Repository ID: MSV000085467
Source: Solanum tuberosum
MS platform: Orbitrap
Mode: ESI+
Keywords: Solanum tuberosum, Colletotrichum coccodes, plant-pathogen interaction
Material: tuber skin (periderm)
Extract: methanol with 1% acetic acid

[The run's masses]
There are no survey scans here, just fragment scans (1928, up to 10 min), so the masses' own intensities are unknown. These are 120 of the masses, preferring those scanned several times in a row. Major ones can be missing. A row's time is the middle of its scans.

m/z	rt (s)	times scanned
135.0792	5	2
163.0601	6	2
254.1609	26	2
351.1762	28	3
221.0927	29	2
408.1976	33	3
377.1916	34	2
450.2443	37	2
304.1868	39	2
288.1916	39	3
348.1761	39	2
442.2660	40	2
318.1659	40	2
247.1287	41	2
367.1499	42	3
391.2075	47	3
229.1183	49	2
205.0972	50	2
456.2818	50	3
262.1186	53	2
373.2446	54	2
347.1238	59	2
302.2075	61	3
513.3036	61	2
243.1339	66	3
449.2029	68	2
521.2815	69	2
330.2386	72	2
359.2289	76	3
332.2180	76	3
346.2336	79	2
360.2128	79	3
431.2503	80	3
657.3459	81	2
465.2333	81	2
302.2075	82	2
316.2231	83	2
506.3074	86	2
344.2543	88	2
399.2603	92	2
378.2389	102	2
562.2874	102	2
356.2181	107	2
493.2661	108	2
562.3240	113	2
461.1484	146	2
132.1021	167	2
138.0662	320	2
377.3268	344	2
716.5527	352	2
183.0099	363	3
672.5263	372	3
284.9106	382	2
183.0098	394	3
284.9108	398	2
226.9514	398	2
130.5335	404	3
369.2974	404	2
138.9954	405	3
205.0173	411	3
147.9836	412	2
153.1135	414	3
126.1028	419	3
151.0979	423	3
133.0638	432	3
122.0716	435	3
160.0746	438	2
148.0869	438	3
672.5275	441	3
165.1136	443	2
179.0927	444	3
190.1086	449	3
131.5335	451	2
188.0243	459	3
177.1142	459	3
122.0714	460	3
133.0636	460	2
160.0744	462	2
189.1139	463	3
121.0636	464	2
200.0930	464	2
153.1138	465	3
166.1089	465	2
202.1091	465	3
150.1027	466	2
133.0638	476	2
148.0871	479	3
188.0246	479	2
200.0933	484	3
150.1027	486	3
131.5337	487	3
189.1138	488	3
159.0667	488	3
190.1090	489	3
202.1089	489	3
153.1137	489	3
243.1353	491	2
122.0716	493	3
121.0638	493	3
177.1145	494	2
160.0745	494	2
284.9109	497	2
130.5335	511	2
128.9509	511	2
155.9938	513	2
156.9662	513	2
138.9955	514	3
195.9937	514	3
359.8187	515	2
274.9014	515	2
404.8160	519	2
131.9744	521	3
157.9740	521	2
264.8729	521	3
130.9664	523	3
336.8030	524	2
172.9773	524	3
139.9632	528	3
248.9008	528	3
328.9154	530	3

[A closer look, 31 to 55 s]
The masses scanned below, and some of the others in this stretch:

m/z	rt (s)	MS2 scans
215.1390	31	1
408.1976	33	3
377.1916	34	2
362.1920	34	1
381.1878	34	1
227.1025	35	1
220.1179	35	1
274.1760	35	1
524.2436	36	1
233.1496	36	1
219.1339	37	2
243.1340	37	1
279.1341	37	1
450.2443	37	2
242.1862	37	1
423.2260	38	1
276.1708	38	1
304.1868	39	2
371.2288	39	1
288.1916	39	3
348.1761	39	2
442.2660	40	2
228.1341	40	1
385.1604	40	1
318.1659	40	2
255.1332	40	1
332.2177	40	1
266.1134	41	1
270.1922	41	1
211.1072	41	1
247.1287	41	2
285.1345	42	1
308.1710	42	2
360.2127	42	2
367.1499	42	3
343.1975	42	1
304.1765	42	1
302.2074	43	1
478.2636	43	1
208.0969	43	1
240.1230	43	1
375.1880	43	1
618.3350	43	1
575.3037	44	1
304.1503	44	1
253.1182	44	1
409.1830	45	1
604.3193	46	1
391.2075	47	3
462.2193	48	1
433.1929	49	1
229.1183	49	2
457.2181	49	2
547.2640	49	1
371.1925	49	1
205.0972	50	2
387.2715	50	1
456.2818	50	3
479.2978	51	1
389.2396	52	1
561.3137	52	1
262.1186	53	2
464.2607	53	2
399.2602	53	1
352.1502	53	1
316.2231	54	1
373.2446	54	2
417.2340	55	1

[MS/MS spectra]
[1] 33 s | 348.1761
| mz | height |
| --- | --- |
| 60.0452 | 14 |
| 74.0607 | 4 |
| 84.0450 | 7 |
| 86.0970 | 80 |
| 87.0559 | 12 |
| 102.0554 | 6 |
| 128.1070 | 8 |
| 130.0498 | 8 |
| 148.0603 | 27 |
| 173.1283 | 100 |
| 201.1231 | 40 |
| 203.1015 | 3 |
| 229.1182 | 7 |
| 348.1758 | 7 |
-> Ion C14H26N3O7+, likely [M+H]+ of C14H25N3O7; structure open. (p = 1.00). Likely class: Polypeptides.
Assigned peaks:
60.0452 = C2H6NO+
74.0607 = C3H8NO+
84.0450 = C4H6NO+
86.0970 = C5H12N+
87.0559 = C3H7N2O+
102.0554 = C4H8NO2+
128.1070 = C7H14NO+
130.0498 = C5H8NO3+
148.0603 = C5H10NO4+
173.1283 = C8H17N2O2+
201.1231 = C9H17N2O3+
229.1182 = C10H17N2O4+
348.1758 = C14H26N3O7+ precursor
Ranked candidates for C14H25N3O7 [M+H]+:
Leu-Ser-Glu, CC(C)CC(N)C(=O)NC(CO)C(=O)NC(CCC(=O)O)C(=O)O, p=0.17
something else, p=0.83

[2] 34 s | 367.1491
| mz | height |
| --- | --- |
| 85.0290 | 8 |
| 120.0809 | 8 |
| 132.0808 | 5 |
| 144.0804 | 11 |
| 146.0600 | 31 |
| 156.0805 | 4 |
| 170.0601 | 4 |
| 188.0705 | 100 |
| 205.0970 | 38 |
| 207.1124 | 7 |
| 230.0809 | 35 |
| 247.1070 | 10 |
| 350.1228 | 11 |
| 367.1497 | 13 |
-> Ion C17H23N2O7+, likely [M+H]+ of C17H22N2O7; structure open. (p = 0.95).
Assigned peaks:
85.0290 = C4H5O2+
120.0809 = C8H10N+
132.0808 = C9H10N+
144.0804 = C10H10N+
146.0600 = C9H8NO+
188.0705 = C11H10NO2+
205.0970 = C11H13N2O2+
207.1124 = C11H15N2O2+
230.0809 = C13H12NO3+
350.1228 = C17H20NO7+ (NH3 lost)
367.1497 = C17H23N2O7+ precursor
Ranked candidates for C17H22N2O7 [M+H]+:
Tryptophan 2-C-mannoside, NC(Cc1c(C2OC(CO)C(O)C(O)C2O)[nH]c2ccccc12)C(=O)O, p=0.29
1-beta-D-Glucopyranosyl-L-tryptophan, NC(Cc1cn(C2OC(CO)C(O)C(O)C2O)c2ccccc12)C(=O)O, p=0.09
NC(Cc1c[nH]c2ccccc12)C(=O)OC1C(O)OC(CO)C(O)C1O, p=0.04
something else, p=0.58

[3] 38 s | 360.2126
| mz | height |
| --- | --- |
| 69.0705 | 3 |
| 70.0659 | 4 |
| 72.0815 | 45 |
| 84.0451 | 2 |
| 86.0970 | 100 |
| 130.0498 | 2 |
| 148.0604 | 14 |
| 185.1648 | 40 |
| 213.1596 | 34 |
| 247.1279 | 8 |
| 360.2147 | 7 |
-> Ion C16H30N3O6+, likely [M+H]+ of C16H29N3O6; structure open. (p = 0.99). Likely class: Polypeptides.
Assigned peaks:
70.0659 = C4H8N+
72.0815 = C4H10N+
86.0970 = C5H12N+
148.0604 = C5H10NO4+
185.1648 = C10H21N2O+
213.1596 = C11H21N2O2+
360.2147 = C16H30N3O6+ precursor
Ranked candidates for C16H29N3O6 [M+H]+:
Ile-Val-Glu, CCC(C)C(N)C(=O)NC(C(=O)NC(CCC(=O)O)C(=O)O)C(C)C, p=0.48
Leu-Val-Glu, CC(C)CC(N)C(=O)NC(C(=O)NC(CCC(=O)O)C(=O)O)C(C)C, p=0.06
Val-Ile-Glu, CCC(C)C(NC(=O)C(N)C(C)C)C(=O)NC(CCC(=O)O)C(=O)O, p=0.04
something else, p=0.42

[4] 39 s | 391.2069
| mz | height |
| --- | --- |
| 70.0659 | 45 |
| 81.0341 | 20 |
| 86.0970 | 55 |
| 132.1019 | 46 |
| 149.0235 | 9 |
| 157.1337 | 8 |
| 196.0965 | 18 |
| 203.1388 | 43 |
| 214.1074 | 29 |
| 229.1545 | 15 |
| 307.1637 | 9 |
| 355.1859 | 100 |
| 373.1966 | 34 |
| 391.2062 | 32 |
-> Ion C17H31N2O8+, likely [M+H]+ of C17H30N2O8; structure open. (p = 0.80).
Assigned peaks:
70.0659 = C4H8N+
81.0341 = C5H5O+
86.0970 = C5H12N+
132.1019 = C6H14NO2+
149.0235 = C8H5O3+
157.1337 = C8H17N2O+
196.0965 = C10H14NO3+
203.1388 = C9H19N2O3+
214.1074 = C10H16NO4+
229.1545 = C11H21N2O3+
355.1859 = C17H27N2O6+ (2 H2O lost)
373.1966 = C17H29N2O7+ (H2O lost)
391.2062 = C17H31N2O8+ precursor

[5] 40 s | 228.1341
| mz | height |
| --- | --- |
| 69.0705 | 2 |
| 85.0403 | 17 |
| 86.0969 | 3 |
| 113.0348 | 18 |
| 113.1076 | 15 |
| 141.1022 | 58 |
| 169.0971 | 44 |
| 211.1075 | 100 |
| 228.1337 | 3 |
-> Ion C10H18N3O3+, likely [M+H]+ of C10H17N3O3; structure open. (p = 0.90). Likely class: Carboxylic acids and derivatives.
Assigned peaks:
85.0403 = C3H5N2O+
113.0348 = C4H5N2O2+
113.1076 = C6H13N2+
141.1022 = C7H13N2O+ (C3H5NO2 lost)
169.0971 = C8H13N2O2+ (C2H5NO lost)
211.1075 = C10H15N2O3+ (NH3 lost)
228.1337 = C10H18N3O3+ precursor
Ranked candidates for C10H17N3O3 [M+H]+:
Cordycedipeptide A, CCC(C)C1NC(=O)C(CC(N)=O)NC1=O, p=0.39
CC(C)CC1NC(=O)C(CC(N)=O)NC1=O, p=0.20
something else, p=0.41

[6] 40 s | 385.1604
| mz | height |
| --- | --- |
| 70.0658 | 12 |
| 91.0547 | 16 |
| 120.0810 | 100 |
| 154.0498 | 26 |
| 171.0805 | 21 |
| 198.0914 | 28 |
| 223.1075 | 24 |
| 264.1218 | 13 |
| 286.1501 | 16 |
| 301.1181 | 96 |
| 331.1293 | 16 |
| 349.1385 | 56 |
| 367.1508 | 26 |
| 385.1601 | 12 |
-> Ion C17H25N2O8+, likely [M+H]+ of C17H24N2O8; structure open. (p = 0.98). Likely class: Carboxylic acids and derivatives.
Assigned peaks:
70.0658 = C4H8N+
91.0547 = C7H7+
120.0810 = C8H10N+
154.0498 = C7H8NO3+
171.0805 = C12H11O+
198.0914 = C13H12NO+
223.1075 = C11H15N2O3+
301.1181 = C16H17N2O4+
331.1293 = C17H19N2O5+ (3 H2O lost)
367.1508 = C17H23N2O7+ (H2O lost)
385.1601 = C17H25N2O8+ precursor
Ranked candidates for C17H24N2O8 [M+H]+:
O=C(O)CNC(=O)C(Cc1ccccc1)NCC(=O)C(O)C(O)C(O)CO (in silico), p=0.09
O=C(O)CNC(=O)C(Cc1ccccc1)NCC1(O)OC(CO)C(O)C1O (in silico), p=0.06
something else, p=0.85

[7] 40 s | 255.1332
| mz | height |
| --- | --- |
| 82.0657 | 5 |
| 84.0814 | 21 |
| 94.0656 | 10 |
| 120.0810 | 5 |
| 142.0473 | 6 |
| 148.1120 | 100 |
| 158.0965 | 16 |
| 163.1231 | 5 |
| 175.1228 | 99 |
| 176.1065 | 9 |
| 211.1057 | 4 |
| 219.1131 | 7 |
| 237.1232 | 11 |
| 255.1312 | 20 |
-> Likely pyrraline, NC(CCCCn1c(C=O)ccc1CO)C(=O)O (C12H18N2O4, [M+H]+). (p = 0.70).
Assigned peaks:
82.0657 = C5H8N+
84.0814 = C5H10N+
94.0656 = C6H8N+
120.0810 = C8H10N+
148.1120 = C10H14N+
158.0965 = C11H12N+
163.1231 = C10H15N2+ (C2H4O4 lost)
175.1228 = C11H15N2+ (CH4O4 lost)
176.1065 = C11H14NO+ (CH5NO3 lost)
219.1131 = C12H15N2O2+ (2 H2O lost)
237.1232 = C12H17N2O3+ (H2O lost)
255.1312 = C12H19N2O4+ precursor
Ranked candidates for C12H18N2O4 [M+H]+:
pyrraline, NC(CCCCn1c(C=O)ccc1CO)C(=O)O, p=0.70
NC(CCCCc1cc(CO)[nH]c1C=O)C(=O)O, p=0.04
something else, p=0.26

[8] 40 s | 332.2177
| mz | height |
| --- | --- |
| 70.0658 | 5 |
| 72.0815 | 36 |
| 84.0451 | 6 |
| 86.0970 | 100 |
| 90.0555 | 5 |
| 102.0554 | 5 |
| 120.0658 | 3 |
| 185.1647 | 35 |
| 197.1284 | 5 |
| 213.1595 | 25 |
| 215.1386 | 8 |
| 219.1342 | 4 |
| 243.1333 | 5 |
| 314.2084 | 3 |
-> [M+H]+ of C15H29N3O5; a weak lead is Leu-Val-Thr, CC(C)CC(N)C(=O)NC(C(=O)NC(C(=O)O)C(C)O)C(C)C or something close to it. (p = 0.50). Likely class: Polypeptides.
Assigned peaks:
70.0658 = C4H8N+
72.0815 = C4H10N+
84.0451 = C4H6NO+
86.0970 = C5H12N+
90.0555 = C3H8NO2+
102.0554 = C4H8NO2+
185.1647 = C10H21N2O+
197.1284 = C10H17N2O2+
213.1595 = C11H21N2O2+
215.1386 = C10H19N2O3+
243.1333 = C11H19N2O4+ (C4H11NO lost)
Ranked candidates for C15H29N3O5 [M+H]+:
Leu-Val-Thr, CC(C)CC(N)C(=O)NC(C(=O)NC(C(=O)O)C(C)O)C(C)C, p=0.09
Val-Leu-Thr, CC(C)CC(NC(=O)C(N)C(C)C)C(=O)NC(C(=O)O)C(C)O, p=0.05
Ile-Val-Thr, CCC(C)C(N)C(=O)NC(C(=O)NC(C(=O)O)C(C)O)C(C)C, p=0.04
something else, p=0.82

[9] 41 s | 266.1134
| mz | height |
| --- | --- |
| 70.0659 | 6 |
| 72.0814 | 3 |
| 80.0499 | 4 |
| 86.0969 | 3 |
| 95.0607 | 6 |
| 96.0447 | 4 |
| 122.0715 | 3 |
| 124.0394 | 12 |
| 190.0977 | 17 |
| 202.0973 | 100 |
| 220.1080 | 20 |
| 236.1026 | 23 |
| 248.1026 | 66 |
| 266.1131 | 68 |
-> Ion formula C12H16N3O4+; adduct and structure open. (p = 0.99).
Assigned peaks:
70.0659 = C4H8N+
80.0499 = C5H6N+
95.0607 = C5H7N2+
124.0394 = C6H6NO2+
190.0977 = C10H12N3O+ (C2H4O3 lost)
202.0973 = C11H12N3O+ (CH2O2 + H2O lost)
220.1080 = C11H14N3O2+ (CH2O2 lost)
236.1026 = C11H14N3O3+ (CH2O lost)
248.1026 = C12H14N3O3+ (H2O lost)
266.1131 = C12H16N3O4+ precursor

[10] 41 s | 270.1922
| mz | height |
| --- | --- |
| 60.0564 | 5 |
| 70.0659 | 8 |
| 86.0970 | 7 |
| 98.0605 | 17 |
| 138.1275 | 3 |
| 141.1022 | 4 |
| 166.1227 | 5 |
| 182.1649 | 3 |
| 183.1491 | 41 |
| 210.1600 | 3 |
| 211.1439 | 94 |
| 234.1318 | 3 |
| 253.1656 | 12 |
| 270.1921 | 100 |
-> Ion C12H24N5O2+, likely [M+H]+ of C12H23N5O2; structure open. (p = 0.99). Likely class: Carboxylic acids and derivatives.
Assigned peaks:
70.0659 = C4H8N+
86.0970 = C5H12N+
98.0605 = C5H8NO+
141.1022 = C7H13N2O+
166.1227 = C10H16NO+
183.1491 = C10H19N2O+ (C2H5N3O lost)
211.1439 = C11H19N2O2+ (CH5N3 lost)
253.1656 = C12H21N4O2+ (NH3 lost)
270.1921 = C12H24N5O2+ precursor
Ranked candidates for C12H23N5O2 [M+H]+:
cyclo(L-Leu-Arg), CC(C)CC1NC(=O)C(CCCNC(=N)N)NC1=O, p=0.44
CCC(C)C1NC(=O)C(CCCNC(=N)N)NC1=O (in silico), p=0.07
something else, p=0.49

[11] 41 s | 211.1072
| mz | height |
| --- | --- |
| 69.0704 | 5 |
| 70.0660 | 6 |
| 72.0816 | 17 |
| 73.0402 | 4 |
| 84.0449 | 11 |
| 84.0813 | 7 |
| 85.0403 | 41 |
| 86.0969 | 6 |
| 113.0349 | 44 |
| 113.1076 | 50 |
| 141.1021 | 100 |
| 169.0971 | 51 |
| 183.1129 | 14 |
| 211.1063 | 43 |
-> Comes out with scan 5, and together they fit one molecule, C10H17N3O3, as [M+H]+ there and [M+H-NH3]+ here. So this ion is probably C10H15N2O3+.
Assigned peaks:
69.0704 = C5H9+
70.0660 = C4H8N+
72.0816 = C4H10N+
73.0402 = C2H5N2O+
84.0449 = C4H6NO+
84.0813 = C5H10N+
85.0403 = C3H5N2O+
86.0969 = C5H12N+
113.0349 = C4H5N2O2+ (C6H10O lost)
113.1076 = C6H13N2+ (C4H2O3 lost)
141.1021 = C7H13N2O+ (C3H2O2 lost)
169.0971 = C8H13N2O2+ (C2H2O lost)
183.1129 = C9H15N2O2+ (CO lost)
211.1063 = C10H15N2O3+ precursor
Ranked candidates for C10H14N2O3 [M+H]+:
1-acetyl-3-(2-methylpropylidene)piperazine-2,5-dione, CC(=O)N1CC(=O)NC(=CC(C)C)C1=O, p=0.16
something else, p=0.84

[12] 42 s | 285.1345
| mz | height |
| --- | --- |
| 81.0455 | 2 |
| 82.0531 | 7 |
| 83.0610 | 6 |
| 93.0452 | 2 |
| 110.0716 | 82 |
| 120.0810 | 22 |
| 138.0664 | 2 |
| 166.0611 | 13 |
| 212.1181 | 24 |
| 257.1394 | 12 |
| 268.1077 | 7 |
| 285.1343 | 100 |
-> Likely CYCLO(-HIS-PHE), O=C1NC(Cc2cnc[nH]2)C(=O)NC1Cc1ccccc1 or a close isomer (C15H16N4O2, [M+H]+). (p = 0.71). Likely class: Carboxylic acids and derivatives.
Assigned peaks:
83.0610 = C4H7N2+
110.0716 = C5H8N3+
120.0810 = C8H10N+
166.0611 = C7H8N3O2+
212.1181 = C13H14N3+ (C2H3NO2 lost)
257.1394 = C14H17N4O+ (CO lost)
268.1077 = C15H14N3O2+ (NH3 lost)
285.1343 = C15H17N4O2+ precursor

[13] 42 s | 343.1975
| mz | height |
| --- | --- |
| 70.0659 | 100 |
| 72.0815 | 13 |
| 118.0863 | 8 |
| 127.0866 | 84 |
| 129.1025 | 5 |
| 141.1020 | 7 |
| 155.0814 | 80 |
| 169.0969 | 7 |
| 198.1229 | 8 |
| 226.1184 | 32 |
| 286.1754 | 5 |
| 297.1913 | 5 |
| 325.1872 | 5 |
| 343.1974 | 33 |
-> Ion C15H27N4O5+, likely [M+H]+ of C15H26N4O5; structure open. (p = 0.95). Likely class: Polypeptides.
Assigned peaks:
70.0659 = C4H8N+
72.0815 = C4H10N+
118.0863 = C5H12NO2+
127.0866 = C6H11N2O+
129.1025 = C6H13N2O+
141.1020 = C7H13N2O+
155.0814 = C7H11N2O2+
169.0969 = C8H13N2O2+
226.1184 = C10H16N3O3+
325.1872 = C15H25N4O4+ (H2O lost)
343.1974 = C15H27N4O5+ precursor

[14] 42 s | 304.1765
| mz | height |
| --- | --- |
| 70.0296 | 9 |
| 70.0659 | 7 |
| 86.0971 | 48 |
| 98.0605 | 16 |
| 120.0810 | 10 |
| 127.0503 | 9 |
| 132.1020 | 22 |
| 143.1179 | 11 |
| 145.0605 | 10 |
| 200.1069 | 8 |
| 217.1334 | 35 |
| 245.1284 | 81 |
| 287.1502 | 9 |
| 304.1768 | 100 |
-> Likely N=C(N)NCCCC1NC(=O)C(Cc2ccccc2)NC1=O or a close isomer (C15H21N5O2, [M+H]+). (p = 0.71). Likely class: Carboxylic acids and derivatives.
Assigned peaks:
70.0296 = C3H4NO+
70.0659 = C4H8N+
86.0971 = C5H12N+
98.0605 = C5H8NO+
120.0810 = C8H10N+
127.0503 = C5H7N2O2+
132.1020 = C6H14NO2+
143.1179 = C7H15N2O+
200.1069 = C13H14NO+
217.1334 = C13H17N2O+ (C2H5N3O lost)
245.1284 = C14H17N2O2+ (CH5N3 lost)
287.1502 = C15H19N4O2+ (NH3 lost)
304.1768 = C15H22N5O2+ precursor

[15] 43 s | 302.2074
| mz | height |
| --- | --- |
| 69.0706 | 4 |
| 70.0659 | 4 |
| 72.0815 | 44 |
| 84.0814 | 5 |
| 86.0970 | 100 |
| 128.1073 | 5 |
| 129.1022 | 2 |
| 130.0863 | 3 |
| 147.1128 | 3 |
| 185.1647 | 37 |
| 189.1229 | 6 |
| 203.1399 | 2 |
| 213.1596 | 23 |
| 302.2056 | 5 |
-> [M+H]+ of C14H27N3O4; a weak lead is Ile-Val-Ala, CCC(C)C(N)C(=O)NC(C(=O)NC(C)C(=O)O)C(C)C or something close to it. (p = 0.51). Likely class: Polypeptides.
Assigned peaks:
70.0659 = C4H8N+
72.0815 = C4H10N+
84.0814 = C5H10N+
86.0970 = C5H12N+
128.1073 = C7H14NO+
185.1647 = C10H21N2O+
189.1229 = C8H17N2O3+
213.1596 = C11H21N2O2+ (C3H7NO2 lost)
302.2056 = C14H28N3O4+ precursor
Ranked candidates for C14H27N3O4 [M+H]+:
Ile-Val-Ala, CCC(C)C(N)C(=O)NC(C(=O)NC(C)C(=O)O)C(C)C, p=0.24
Val-Ile-Ala, CCC(C)C(NC(=O)C(N)C(C)C)C(=O)NC(C)C(=O)O, p=0.04
Leu-Val-Ala, CC(C)CC(N)C(=O)NC(C(=O)NC(C)C(=O)O)C(C)C, p=0.03
something else, p=0.69

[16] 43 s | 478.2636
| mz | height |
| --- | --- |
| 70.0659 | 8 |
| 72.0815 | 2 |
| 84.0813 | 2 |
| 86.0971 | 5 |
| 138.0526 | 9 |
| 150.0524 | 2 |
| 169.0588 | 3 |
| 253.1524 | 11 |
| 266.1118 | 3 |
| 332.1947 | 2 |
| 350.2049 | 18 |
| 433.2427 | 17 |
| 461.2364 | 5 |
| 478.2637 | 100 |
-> Ion C21H37N5NaO6+, likely [M+Na]+ of C21H37N5O6; structure open. (p = 0.98).
Assigned peaks:
70.0659 = C4H8N+
72.0815 = C4H10N+
84.0813 = C5H10N+
86.0971 = C5H12N+
138.0526 = C5H9NNaO2+
150.0524 = C6H9NNaO2+
169.0588 = C5H10N2NaO3+
253.1524 = C11H22N2NaO3+
266.1118 = C10H17N3NaO4+
332.1947 = C16H27N3NaO3+
433.2427 = C20H34N4NaO5+ (CH3NO lost)
461.2364 = C21H34N4NaO6+ (NH3 lost)
478.2637 = C21H37N5NaO6+ precursor

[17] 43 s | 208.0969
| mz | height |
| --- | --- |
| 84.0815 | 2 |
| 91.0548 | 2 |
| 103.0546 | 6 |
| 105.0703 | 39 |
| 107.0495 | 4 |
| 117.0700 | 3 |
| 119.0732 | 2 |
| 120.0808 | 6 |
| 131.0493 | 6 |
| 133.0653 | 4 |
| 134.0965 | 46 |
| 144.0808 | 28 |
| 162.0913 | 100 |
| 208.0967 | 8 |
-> Ion formula C11H14NO3+; adduct and structure open. (p = 1.00).
Assigned peaks:
103.0546 = C8H7+
105.0703 = C8H9+
120.0808 = C8H10N+ (C3H4O3 lost)
131.0493 = C9H7O+ (C2H7NO2 lost)
134.0965 = C9H12N+ (C2H2O3 lost)
144.0808 = C10H10N+ (CH2O2 + H2O lost)
162.0913 = C10H12NO+ (CH2O2 lost)
208.0967 = C11H14NO3+ precursor

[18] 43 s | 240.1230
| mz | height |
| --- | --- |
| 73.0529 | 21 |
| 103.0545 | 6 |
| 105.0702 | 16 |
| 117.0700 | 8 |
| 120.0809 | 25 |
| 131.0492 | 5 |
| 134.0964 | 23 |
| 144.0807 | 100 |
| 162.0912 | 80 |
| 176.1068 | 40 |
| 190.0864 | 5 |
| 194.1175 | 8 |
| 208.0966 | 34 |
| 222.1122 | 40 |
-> Ion C12H18NO4+, likely [M+H]+ of C12H17NO4; structure open. (p = 0.99).
Assigned peaks:
103.0545 = C8H7+
105.0702 = C8H9+
117.0700 = C9H9+
120.0809 = C8H10N+
131.0492 = C9H7O+
134.0964 = C9H12N+
144.0807 = C10H10N+
162.0912 = C10H12NO+ (C2H6O3 lost)
176.1068 = C11H14NO+ (CH2O2 + H2O lost)
190.0864 = C11H12NO2+
194.1175 = C11H16NO2+ (CH2O2 lost)
208.0966 = C11H14NO3+ (CH4O lost)
222.1122 = C12H16NO3+ (H2O lost)
Ranked candidates for C12H17NO4 [M+H]+:
COC(O)CNC(Cc1ccccc1)C(=O)O (in silico), p=0.16
something else, p=0.84

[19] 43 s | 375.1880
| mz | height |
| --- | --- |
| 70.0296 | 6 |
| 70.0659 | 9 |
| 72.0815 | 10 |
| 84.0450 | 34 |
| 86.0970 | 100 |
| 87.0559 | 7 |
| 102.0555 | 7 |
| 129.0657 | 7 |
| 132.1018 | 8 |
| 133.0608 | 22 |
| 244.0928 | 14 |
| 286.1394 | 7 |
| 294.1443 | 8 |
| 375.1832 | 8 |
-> Ion C15H27N4O7+, likely [M+H]+ of C15H26N4O7; structure open. (p = 0.98).
Assigned peaks:
70.0296 = C3H4NO+
70.0659 = C4H8N+
72.0815 = C4H10N+
84.0450 = C4H6NO+
86.0970 = C5H12N+
87.0559 = C3H7N2O+
102.0555 = C4H8NO2+
129.0657 = C5H9N2O2+
132.1018 = C6H14NO2+
133.0608 = C4H9N2O3+
244.0928 = C9H14N3O5+
286.1394 = C12H20N3O5+ (C3H7NO2 lost)
294.1443 = C14H20N3O4+

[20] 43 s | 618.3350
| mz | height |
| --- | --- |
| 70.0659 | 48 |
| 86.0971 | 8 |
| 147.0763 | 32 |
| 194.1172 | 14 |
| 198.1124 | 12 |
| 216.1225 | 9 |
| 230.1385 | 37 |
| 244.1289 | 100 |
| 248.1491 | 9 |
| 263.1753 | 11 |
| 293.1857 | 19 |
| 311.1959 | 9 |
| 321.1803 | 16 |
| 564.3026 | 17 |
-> Ion C27H48N5O11+, likely [M+H]+ of C27H47N5O11; structure open. (p = 0.99). Likely class: Carboxylic acids and derivatives.
Assigned peaks:
70.0659 = C4H8N+
86.0971 = C5H12N+
147.0763 = C5H11N2O3+
194.1172 = C11H16NO2+
198.1124 = C10H16NO3+
216.1225 = C10H18NO4+
230.1385 = C11H20NO4+
244.1289 = C10H18N3O4+
248.1491 = C11H22NO5+
263.1753 = C15H23N2O2+
293.1857 = C16H25N2O3+
564.3026 = C27H42N5O8+ (3 H2O lost)

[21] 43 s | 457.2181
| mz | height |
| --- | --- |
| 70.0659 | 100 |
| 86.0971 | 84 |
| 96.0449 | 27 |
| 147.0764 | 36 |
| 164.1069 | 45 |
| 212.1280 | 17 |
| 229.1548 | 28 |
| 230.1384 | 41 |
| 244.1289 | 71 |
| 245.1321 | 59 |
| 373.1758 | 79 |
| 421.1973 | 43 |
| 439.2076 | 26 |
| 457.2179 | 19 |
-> Ion C21H33N2O9+, likely [M+H]+ of C21H32N2O9; structure open. (p = 0.83). Likely class: Carboxylic acids and derivatives. A better scan would help confirm this.
Assigned peaks:
70.0659 = C4H8N+
86.0971 = C5H12N+
96.0449 = C5H6NO+
147.0764 = C5H11N2O3+
164.1069 = C10H14NO+
212.1280 = C11H18NO3+
229.1548 = C11H21N2O3+
230.1384 = C11H20NO4+
245.1321 = C19H17+
373.1758 = C20H25N2O5+
421.1973 = C21H29N2O7+ (2 H2O lost)
439.2076 = C21H31N2O8+ (H2O lost)
457.2179 = C21H33N2O9+ precursor

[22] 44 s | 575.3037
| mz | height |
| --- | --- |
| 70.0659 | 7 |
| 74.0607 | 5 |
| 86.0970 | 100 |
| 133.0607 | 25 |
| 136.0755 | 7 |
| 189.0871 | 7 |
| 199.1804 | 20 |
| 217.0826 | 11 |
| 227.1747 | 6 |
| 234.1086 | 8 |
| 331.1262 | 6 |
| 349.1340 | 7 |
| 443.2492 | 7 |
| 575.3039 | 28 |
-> Ion C24H43N6O10+, likely [M+H]+ of C24H42N6O10; structure open. (p = 0.98).
Assigned peaks:
70.0659 = C4H8N+
74.0607 = C3H8NO+
86.0970 = C5H12N+
133.0607 = C4H9N2O3+
136.0755 = C8H10NO+
189.0871 = C7H13N2O4+
199.1804 = C11H23N2O+
234.1086 = C8H16N3O5+
331.1262 = C12H19N4O7+
443.2492 = C20H35N4O7+
575.3039 = C24H43N6O10+ precursor

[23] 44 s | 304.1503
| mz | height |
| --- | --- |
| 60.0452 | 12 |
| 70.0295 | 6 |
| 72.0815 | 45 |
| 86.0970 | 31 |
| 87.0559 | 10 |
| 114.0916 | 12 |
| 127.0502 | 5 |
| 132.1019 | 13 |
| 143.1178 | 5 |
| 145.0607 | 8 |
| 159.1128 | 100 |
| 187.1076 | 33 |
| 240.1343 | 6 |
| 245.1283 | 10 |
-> Ion C12H22N3O6+, likely [M+H]+ of C12H21N3O6; structure open. (p = 0.95).
Assigned peaks:
60.0452 = C2H6NO+
70.0295 = C3H4NO+
72.0815 = C4H10N+
86.0970 = C5H12N+
87.0559 = C3H7N2O+
114.0916 = C6H12NO+
127.0502 = C5H7N2O2+
132.1019 = C6H14NO2+
143.1178 = C7H15N2O+
145.0607 = C5H9N2O3+
159.1128 = C7H15N2O2+
187.1076 = C8H15N2O3+
240.1343 = C11H18N3O3+ (CH2O2 + H2O lost)
Ranked candidates for C12H21N3O6 [M+H]+:
Asp-Gly-Ile, CCC(C)C(NC(=O)CNC(=O)C(N)CC(=O)O)C(=O)O, p=0.06
Asp-Gly-Leu, CC(C)CC(NC(=O)CNC(=O)C(N)CC(=O)O)C(=O)O, p=0.05
something else, p=0.89

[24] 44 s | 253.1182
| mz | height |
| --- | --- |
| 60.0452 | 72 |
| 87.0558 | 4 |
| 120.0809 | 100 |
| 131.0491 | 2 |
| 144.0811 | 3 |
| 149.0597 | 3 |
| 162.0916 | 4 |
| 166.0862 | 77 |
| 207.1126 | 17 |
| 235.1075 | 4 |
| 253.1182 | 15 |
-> Ser-phe, NC(CO)C(=O)NC(Cc1ccccc1)C(=O)O or a close isomer (C12H16N2O4, [M+H]+). (p = 0.94). Likely class: Carboxylic acids and derivatives.
Assigned peaks:
60.0452 = C2H6NO+
87.0558 = C3H7N2O+
120.0809 = C8H10N+
166.0862 = C9H12NO2+ (C3H5NO2 lost)
207.1126 = C11H15N2O2+ (CH2O2 lost)
235.1075 = C12H15N2O3+ (H2O lost)
253.1182 = C12H17N2O4+ precursor

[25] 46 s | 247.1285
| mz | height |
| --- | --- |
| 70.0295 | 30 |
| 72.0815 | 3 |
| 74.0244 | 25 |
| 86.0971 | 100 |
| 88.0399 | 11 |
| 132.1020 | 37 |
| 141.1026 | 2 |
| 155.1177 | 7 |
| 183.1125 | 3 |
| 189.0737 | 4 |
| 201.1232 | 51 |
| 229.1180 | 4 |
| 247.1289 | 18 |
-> Ion C10H19N2O5+, likely [M+H]+ of C10H18N2O5; structure open. (p = 0.99).
Assigned peaks:
70.0295 = C3H4NO+
74.0244 = C2H4NO2+
86.0971 = C5H12N+
88.0399 = C3H6NO2+
132.1020 = C6H14NO2+
155.1177 = C8H15N2O+ (C2H4O4 lost)
201.1232 = C9H17N2O3+ (CH2O2 lost)
247.1289 = C10H19N2O5+ precursor
Ranked candidates for C10H18N2O5 [M+H]+:
beta-Aspartylleucine, CC(C)CC(NC(=O)CC(N)C(=O)O)C(=O)O, p=0.43
Asp-Ile, CCC(C)C(NC(=O)C(N)CC(=O)O)C(=O)O, p=0.03
something else, p=0.54

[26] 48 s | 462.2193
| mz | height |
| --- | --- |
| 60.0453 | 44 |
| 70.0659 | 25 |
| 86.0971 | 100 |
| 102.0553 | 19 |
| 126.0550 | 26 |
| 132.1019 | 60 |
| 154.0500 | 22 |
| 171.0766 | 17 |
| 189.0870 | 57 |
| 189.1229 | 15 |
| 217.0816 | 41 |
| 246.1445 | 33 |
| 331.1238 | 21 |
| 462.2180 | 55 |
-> Ion formula probably C18H32N5O9+. (p = 0.80).
Assigned peaks:
60.0453 = C2H6NO+
70.0659 = C4H8N+
86.0971 = C5H12N+
102.0553 = C4H8NO2+
126.0550 = C6H8NO2+
132.1019 = C6H14NO2+
154.0500 = C7H8NO3+
171.0766 = C7H11N2O3+
189.0870 = C7H13N2O4+
189.1229 = C8H17N2O3+
217.0816 = C8H13N2O5+
246.1445 = C10H20N3O4+
462.2180 = C18H32N5O9+ precursor

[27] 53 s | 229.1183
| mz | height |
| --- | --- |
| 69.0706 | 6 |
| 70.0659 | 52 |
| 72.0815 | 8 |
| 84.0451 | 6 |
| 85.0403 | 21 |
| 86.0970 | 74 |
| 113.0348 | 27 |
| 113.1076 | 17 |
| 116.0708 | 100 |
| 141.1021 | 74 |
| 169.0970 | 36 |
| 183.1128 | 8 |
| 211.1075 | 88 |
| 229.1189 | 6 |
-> Ion formula C10H17N2O4+; adduct and structure open. (p = 1.00). Likely class: Carboxylic acids and derivatives.
Assigned peaks:
69.0706 = C5H9+
70.0659 = C4H8N+
72.0815 = C4H10N+
84.0451 = C4H6NO+
85.0403 = C3H5N2O+
86.0970 = C5H12N+
113.0348 = C4H5N2O2+
113.1076 = C6H13N2+
116.0708 = C5H10NO2+
141.1021 = C7H13N2O+ (C3H4O3 lost)
169.0970 = C8H13N2O2+ (C2H4O2 lost)
183.1128 = C9H15N2O2+ (CH2O2 lost)
211.1075 = C10H15N2O3+ (H2O lost)
229.1189 = C10H17N2O4+ precursor

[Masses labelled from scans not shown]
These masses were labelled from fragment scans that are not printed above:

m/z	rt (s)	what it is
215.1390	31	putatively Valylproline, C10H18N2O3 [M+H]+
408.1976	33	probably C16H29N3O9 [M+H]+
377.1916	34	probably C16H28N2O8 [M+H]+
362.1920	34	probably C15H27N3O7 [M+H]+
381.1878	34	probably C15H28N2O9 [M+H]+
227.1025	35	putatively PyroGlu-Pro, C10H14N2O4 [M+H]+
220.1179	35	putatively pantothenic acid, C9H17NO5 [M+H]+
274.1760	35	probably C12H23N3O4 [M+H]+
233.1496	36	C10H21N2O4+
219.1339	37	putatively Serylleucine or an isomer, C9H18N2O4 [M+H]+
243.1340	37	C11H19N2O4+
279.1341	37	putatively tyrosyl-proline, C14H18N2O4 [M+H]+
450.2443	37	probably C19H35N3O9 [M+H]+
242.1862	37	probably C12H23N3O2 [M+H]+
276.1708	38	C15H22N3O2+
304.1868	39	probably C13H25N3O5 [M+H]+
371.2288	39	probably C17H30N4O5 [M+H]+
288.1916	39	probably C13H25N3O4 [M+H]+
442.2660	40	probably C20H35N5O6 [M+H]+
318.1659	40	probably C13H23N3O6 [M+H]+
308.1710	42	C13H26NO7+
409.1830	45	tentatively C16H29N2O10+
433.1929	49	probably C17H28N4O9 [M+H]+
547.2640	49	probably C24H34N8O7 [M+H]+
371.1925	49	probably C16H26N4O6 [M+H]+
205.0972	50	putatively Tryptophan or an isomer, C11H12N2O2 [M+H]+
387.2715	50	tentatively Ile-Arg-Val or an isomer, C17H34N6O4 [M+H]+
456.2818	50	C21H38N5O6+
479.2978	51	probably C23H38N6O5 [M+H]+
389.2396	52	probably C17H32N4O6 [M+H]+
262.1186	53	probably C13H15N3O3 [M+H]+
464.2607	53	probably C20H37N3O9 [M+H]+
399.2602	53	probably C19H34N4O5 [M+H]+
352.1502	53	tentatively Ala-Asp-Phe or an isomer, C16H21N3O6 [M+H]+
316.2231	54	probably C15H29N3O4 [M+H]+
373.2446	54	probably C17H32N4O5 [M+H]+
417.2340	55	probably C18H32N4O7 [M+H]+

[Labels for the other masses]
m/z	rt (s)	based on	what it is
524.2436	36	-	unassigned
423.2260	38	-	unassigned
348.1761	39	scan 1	probably C14H25N3O7 [M+H]+
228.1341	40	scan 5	probably C10H17N3O3 [M+H]+
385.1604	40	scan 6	probably C17H24N2O8 [M+H]+
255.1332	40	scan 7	likely pyrraline, C12H18N2O4 [M+H]+
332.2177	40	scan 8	tentatively Leu-Val-Thr or an isomer, C15H29N3O5 [M+H]+
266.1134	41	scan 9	C12H16N3O4+
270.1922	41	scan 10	probably C12H23N5O2 [M+H]+
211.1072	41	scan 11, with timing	probably [M+H-NH3]+ of the molecule that gives 228.1341 (C10H17N3O3)
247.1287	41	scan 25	probably C10H18N2O5 [M+H]+
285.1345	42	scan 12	likely CYCLO(-HIS-PHE) or an isomer, C15H16N4O2 [M+H]+
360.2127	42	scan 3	probably C16H29N3O6 [M+H]+
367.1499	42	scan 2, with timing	probably [M+H-H2O]+ of the molecule that gives 385.1604 (C17H24N2O8)
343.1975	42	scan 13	probably C15H26N4O5 [M+H]+
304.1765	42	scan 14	likely N=C(N)NCCCC1NC(=O)C(Cc2ccccc2)NC1=O or an isomer, C15H21N5O2 [M+H]+
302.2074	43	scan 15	tentatively Ile-Val-Ala or an isomer, C14H27N3O4 [M+H]+
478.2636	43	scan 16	probably C21H37N5O6 [M+Na]+
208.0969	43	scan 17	C11H14NO3+
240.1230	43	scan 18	probably C12H17NO4 [M+H]+
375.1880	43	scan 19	probably C15H26N4O7 [M+H]+
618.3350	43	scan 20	probably C27H47N5O11 [M+H]+
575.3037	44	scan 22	probably C24H42N6O10 [M+H]+
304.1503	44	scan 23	probably C12H21N3O6 [M+H]+
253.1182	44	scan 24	Ser-phe or an isomer, C12H16N2O4 [M+H]+
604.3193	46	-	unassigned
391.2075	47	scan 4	probably C17H30N2O8 [M+H]+
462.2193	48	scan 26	tentatively C18H32N5O9+
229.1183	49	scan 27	C10H17N2O4+
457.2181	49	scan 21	probably C21H32N2O9 [M+H]+
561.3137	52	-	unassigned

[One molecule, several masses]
- At 40 s, 2 masses probably come from one molecule, C10H17N3O3: 228.1341 [M+H]+ and 211.1072 [M+H-NH3]+.
- At 40 s, 2 masses probably come from one molecule, C17H24N2O8: 385.1604 [M+H]+ and 367.1499 [M+H-H2O]+.